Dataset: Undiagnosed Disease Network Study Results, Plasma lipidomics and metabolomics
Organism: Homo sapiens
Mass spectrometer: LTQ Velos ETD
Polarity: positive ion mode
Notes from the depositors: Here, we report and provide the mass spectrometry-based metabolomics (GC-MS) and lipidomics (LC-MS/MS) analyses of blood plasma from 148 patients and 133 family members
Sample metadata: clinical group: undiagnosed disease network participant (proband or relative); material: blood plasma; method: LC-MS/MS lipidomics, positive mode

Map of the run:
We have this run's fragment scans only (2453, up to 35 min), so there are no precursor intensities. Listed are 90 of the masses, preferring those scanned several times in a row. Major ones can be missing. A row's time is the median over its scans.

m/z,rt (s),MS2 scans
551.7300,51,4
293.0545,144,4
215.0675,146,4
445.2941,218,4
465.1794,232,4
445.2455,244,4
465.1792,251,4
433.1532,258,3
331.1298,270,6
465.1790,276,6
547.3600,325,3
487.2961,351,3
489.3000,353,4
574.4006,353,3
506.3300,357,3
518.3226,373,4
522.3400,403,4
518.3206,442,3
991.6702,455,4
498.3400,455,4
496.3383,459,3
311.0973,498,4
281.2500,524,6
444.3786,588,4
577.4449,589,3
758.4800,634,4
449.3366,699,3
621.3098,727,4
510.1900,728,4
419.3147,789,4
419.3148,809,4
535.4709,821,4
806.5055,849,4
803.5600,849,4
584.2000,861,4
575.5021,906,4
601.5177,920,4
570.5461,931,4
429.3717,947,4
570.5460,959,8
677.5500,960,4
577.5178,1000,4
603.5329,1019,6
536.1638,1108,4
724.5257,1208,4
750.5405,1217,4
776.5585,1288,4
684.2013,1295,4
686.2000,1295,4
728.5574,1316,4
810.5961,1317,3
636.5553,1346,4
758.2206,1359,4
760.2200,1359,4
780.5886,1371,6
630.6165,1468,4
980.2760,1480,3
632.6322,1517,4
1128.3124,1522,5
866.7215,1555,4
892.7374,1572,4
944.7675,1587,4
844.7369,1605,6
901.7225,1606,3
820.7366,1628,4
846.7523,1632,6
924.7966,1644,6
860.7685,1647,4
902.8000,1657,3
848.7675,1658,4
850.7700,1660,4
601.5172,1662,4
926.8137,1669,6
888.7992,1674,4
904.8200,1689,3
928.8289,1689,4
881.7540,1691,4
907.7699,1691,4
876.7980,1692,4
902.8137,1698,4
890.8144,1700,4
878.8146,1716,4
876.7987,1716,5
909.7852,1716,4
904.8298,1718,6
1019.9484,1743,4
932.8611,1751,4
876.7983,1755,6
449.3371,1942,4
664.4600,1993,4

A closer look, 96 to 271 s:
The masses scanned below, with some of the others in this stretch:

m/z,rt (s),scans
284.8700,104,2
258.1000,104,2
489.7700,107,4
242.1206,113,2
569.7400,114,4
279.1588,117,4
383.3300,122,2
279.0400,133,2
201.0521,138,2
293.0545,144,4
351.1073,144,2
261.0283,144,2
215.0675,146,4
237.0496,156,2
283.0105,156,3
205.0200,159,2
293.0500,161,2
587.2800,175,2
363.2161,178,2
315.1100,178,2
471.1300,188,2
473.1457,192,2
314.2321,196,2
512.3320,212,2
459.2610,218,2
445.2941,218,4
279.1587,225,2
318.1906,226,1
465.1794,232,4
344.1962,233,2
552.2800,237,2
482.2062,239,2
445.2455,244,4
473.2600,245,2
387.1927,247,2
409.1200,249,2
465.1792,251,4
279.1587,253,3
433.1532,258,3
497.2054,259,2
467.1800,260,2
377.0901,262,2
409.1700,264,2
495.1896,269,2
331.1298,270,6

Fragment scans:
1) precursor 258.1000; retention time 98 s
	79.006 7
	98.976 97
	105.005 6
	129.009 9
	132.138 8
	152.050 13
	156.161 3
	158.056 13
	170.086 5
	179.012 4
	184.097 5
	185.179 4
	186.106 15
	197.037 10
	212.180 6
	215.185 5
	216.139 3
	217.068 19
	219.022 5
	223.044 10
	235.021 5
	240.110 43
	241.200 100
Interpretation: Small ions: 152.050 C11H6N+, 132.138 C7H18NO+.

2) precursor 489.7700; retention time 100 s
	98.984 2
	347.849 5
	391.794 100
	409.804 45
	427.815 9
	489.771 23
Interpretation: Reads as inorganic or metal-containing ion. (p = 0.80)

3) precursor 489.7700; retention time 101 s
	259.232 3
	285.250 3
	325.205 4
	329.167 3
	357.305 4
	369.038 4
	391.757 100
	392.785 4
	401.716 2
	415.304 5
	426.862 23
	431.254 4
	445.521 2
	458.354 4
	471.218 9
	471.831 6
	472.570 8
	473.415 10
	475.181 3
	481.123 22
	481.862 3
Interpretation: Reads as inorganic or metal-containing ion. This scan alone may not settle the call. (p = 0.78)

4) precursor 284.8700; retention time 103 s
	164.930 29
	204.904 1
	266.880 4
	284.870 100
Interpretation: Reads as inorganic or metal-containing ion. (p = 0.80)

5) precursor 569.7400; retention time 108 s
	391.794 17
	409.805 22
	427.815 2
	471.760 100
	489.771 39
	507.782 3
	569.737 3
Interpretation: Reads as inorganic or metal-containing ion. (p = 0.80)

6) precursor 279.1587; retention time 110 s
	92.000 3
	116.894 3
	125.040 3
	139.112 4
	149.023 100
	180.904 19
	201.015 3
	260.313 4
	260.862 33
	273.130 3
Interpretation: C16H23O4+; most likely C16H22O4 as [M+H]+. No structure assigned. (p = 0.86). Likely class: Benzene and substituted derivatives.
Peak assignments: 149.023 C8H5O3+ (C8H18O lost); 139.112 C9H15O+ (C7H8O3 lost)

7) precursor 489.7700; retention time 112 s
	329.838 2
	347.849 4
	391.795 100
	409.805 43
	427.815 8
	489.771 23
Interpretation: Reads as inorganic or metal-containing ion. (p = 0.80)

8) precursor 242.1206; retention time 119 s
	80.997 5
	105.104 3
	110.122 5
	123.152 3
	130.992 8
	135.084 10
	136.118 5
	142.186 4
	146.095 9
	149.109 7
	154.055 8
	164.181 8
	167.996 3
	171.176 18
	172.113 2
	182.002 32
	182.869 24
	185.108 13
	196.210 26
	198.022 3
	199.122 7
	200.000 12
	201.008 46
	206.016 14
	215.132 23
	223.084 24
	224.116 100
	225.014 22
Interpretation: Tentative composition C12H20NO2S+. This scan alone may not settle the call. Much of the strong signal is not assigned to this ion.

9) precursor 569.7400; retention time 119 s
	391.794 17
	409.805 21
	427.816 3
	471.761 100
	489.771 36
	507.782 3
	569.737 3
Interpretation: Reads as inorganic or metal-containing ion. (p = 0.80)

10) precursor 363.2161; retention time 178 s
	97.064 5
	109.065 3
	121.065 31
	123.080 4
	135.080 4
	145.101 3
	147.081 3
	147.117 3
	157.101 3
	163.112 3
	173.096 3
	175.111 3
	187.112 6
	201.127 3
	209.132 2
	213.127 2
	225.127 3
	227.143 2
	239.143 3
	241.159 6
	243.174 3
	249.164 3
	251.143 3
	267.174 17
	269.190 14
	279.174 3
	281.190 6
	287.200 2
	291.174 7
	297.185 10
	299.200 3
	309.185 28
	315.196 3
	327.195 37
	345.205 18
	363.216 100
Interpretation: Neutral formula C21H30O5 ([M+H]+); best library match Hydrocortisone, SMILES CC12CCC(=O)C=C1CCC1C2C(O)CC2(C)C1CCC2(O)C(=O)CO. (Lipids and lipid-like molecules / Steroids and steroid derivatives).
Peak assignments: 363.216 C21H31O5+ precursor; 345.205 C21H29O4+ (H2O lost); 327.195 C21H27O3+ (2 H2O lost); 315.196 C20H27O3+ (CH4O2 lost); 309.185 C21H25O2+ (3 H2O lost); 299.200 C20H27O2+ (CH2O2 + H2O lost); 297.185 C20H25O2+; 291.174 C21H23O+; 281.190 C20H25O+; 279.174 C20H23O+; 269.190 C19H25O+ (C2H6O4 lost); 267.174 C19H23O+; 251.143 C18H19O+; 249.164 C19H21+; 243.174 C17H23O+ (C4H8O4 lost); 241.159 C17H21O+ (C4H10O4 lost); 227.143 C16H19O+ (C5H12O4 lost); 213.127 C15H17O+ (C6H14O4 lost); 201.127 C14H17O+ (C7H14O4 lost); 187.112 C13H15O+ (C8H16O4 lost); 175.111 C12H15O+ (C9H16O4 lost); 173.096 C12H13O+ (C9H18O4 lost); 163.112 C11H15O+; 157.101 C12H13+; 147.117 C11H15+; 147.081 C10H11O+; 145.101 C11H13+; 135.080 C9H11O+; 123.080 C8H11O+; 121.065 C8H9O+; 109.065 C7H9O+; 97.064 C6H9O+

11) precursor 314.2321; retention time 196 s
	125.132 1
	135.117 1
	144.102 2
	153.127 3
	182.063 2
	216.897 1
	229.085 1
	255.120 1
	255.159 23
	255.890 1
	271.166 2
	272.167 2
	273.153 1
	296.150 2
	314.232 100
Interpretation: Ion formula C17H32NO4+; adduct and structure open. (p = 0.97). Likely class: Fatty Acyls.
Peak assignments: 314.232 C17H32NO4+ precursor; 255.159 C14H23O4+ (C3H9N lost); 153.127 C10H17O+ (C7H15NO3 lost); 144.102 C7H14NO2+ (C10H18O2 lost); 135.117 C10H15+ (C7H17NO4 lost)

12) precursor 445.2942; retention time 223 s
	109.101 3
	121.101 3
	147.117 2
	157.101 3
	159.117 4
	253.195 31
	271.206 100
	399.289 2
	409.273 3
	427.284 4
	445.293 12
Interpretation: C27H41O5+; most likely C27H40O5 as [M+H]+. No structure assigned. (p = 0.95). Likely class: Steroids and steroid derivatives.
Peak assignments: 445.293 C27H41O5+ precursor; 271.206 C19H27O+ (C8H14O4 lost); 253.195 C19H25+ (C8H16O5 lost)

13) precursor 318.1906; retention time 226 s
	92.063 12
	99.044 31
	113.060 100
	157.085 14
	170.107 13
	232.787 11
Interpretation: C15H28NO6+; most likely C15H24O6 as [M+NH4]+. No structure assigned. This scan alone may not settle the call. (p = 0.87).
Peak assignments: 157.085 C8H13O3+ (C7H15NO3 lost); 113.060 C6H9O2+; 99.044 C5H7O2+; 92.063 C7H8+•

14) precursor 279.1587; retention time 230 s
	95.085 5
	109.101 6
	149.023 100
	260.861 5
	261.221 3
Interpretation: [M+H]+ of C16H22O4; a weak lead is Dibutyl phthalate, CCCCOC(=O)c1ccccc1C(=O)OCCCC or something close to it. (p = 0.51). Likely class: Benzene and substituted derivatives.
Peak assignments: 149.023 C8H5O3+ (C8H18O lost); 109.101 C8H13+ (C8H10O4 lost); 95.085 C7H11+ (C9H12O4 lost)

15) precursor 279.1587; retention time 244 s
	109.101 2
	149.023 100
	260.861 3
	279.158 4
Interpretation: C16H23O4+; most likely C16H22O4 as [M+H]+. No structure assigned. (p = 0.96). Likely class: Benzene and substituted derivatives.
Peak assignments: 279.158 C16H23O4+ precursor; 149.023 C8H5O3+ (C8H18O lost)
Candidates for C16H22O4 [M+H]+, with the chance of each: 0.46 Dibutyl phthalate, CCCCOC(=O)c1ccccc1C(=O)OCCCC; 0.06 Diisobutyl phthalate, CC(C)COC(=O)c1ccccc1C(=O)OCC(C)C; 0.05 Octyl hydrogen phthalate, CCCCCCCCOC(=O)c1ccccc1C(=O)O; 0.43 something else

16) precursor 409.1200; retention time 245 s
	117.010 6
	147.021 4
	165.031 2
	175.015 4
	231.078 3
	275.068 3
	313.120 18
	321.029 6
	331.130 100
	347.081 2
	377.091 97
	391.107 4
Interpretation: Reads as metal adduct ion. (p = 0.80)

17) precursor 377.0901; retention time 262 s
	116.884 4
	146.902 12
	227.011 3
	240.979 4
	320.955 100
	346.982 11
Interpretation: Probably not a sample metabolite as such: calcium adduct ion, CaC17H21O7+. This scan alone may not settle the call. (p = 0.77)

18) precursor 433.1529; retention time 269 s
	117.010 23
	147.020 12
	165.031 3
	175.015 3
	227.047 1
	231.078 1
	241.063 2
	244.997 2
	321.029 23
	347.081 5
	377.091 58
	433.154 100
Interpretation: Tentative composition C19H31O7P2+. (p = 0.54).
Peak assignments: 433.154 C19H31O7P2+ precursor; 377.091 C15H23O7P2+ (C4H8 lost); 347.081 C14H21O6P2+ (C5H10O lost); 321.029 C11H15O7P2+ (C8H16 lost); 175.015 C6H8O4P+; 165.031 C5H10O4P+; 147.020 C5H8O3P+
Candidates for C19H30O7P2 [M+H]+, with the chance of each: 0.16 CC(C)(C)c1ccc(OP2(=O)OCC3(COP(=O)(O)C3)CO2)c(C(C)(C)C)c1 (in silico); 0.84 something else

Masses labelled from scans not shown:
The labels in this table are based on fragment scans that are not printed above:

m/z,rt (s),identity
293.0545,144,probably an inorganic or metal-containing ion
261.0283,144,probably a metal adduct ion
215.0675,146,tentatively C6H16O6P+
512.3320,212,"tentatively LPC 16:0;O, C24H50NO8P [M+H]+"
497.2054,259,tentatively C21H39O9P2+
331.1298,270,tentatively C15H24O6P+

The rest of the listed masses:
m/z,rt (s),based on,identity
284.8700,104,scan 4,probably an inorganic or metal-containing ion
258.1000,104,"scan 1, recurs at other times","unknown (perhaps background, or a peak's tail)"
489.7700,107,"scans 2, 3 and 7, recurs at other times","probably an inorganic or metal-containing ion (perhaps background, or a peak's tail)"
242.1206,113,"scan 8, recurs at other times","tentatively C12H20NO2S+ (the spectrum may be mixed) (perhaps background, or a peak's tail)"
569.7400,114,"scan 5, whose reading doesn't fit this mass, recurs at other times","unknown (perhaps background, or a peak's tail)"
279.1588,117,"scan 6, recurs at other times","probably C16H22O4 [M+H]+ (perhaps background, or a peak's tail)"
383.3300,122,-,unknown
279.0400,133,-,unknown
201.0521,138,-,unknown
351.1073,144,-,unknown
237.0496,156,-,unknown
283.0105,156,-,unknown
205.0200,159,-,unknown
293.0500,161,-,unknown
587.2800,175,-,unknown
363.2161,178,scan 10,"putatively Hydrocortisone, C21H30O5 [M+H]+"
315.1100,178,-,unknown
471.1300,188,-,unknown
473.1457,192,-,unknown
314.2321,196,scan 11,C17H32NO4+
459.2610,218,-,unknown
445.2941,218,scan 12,probably C27H40O5 [M+H]+
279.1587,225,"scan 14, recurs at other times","tentatively Dibutyl phthalate or an isomer, C16H22O4 [M+H]+, usually a lab contaminant (perhaps background, or a peak's tail)"
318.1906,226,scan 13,probably C15H24O6 [M+NH4]+
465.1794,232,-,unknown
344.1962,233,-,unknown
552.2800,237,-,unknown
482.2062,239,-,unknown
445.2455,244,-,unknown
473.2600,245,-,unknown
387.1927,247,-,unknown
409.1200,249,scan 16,probably a metal adduct ion
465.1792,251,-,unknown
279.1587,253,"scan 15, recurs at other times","probably C16H22O4 [M+H]+ (perhaps background, or a peak's tail)"
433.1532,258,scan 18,tentatively C19H31O7P2+
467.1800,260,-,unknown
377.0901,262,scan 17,probably a calcium adduct ion
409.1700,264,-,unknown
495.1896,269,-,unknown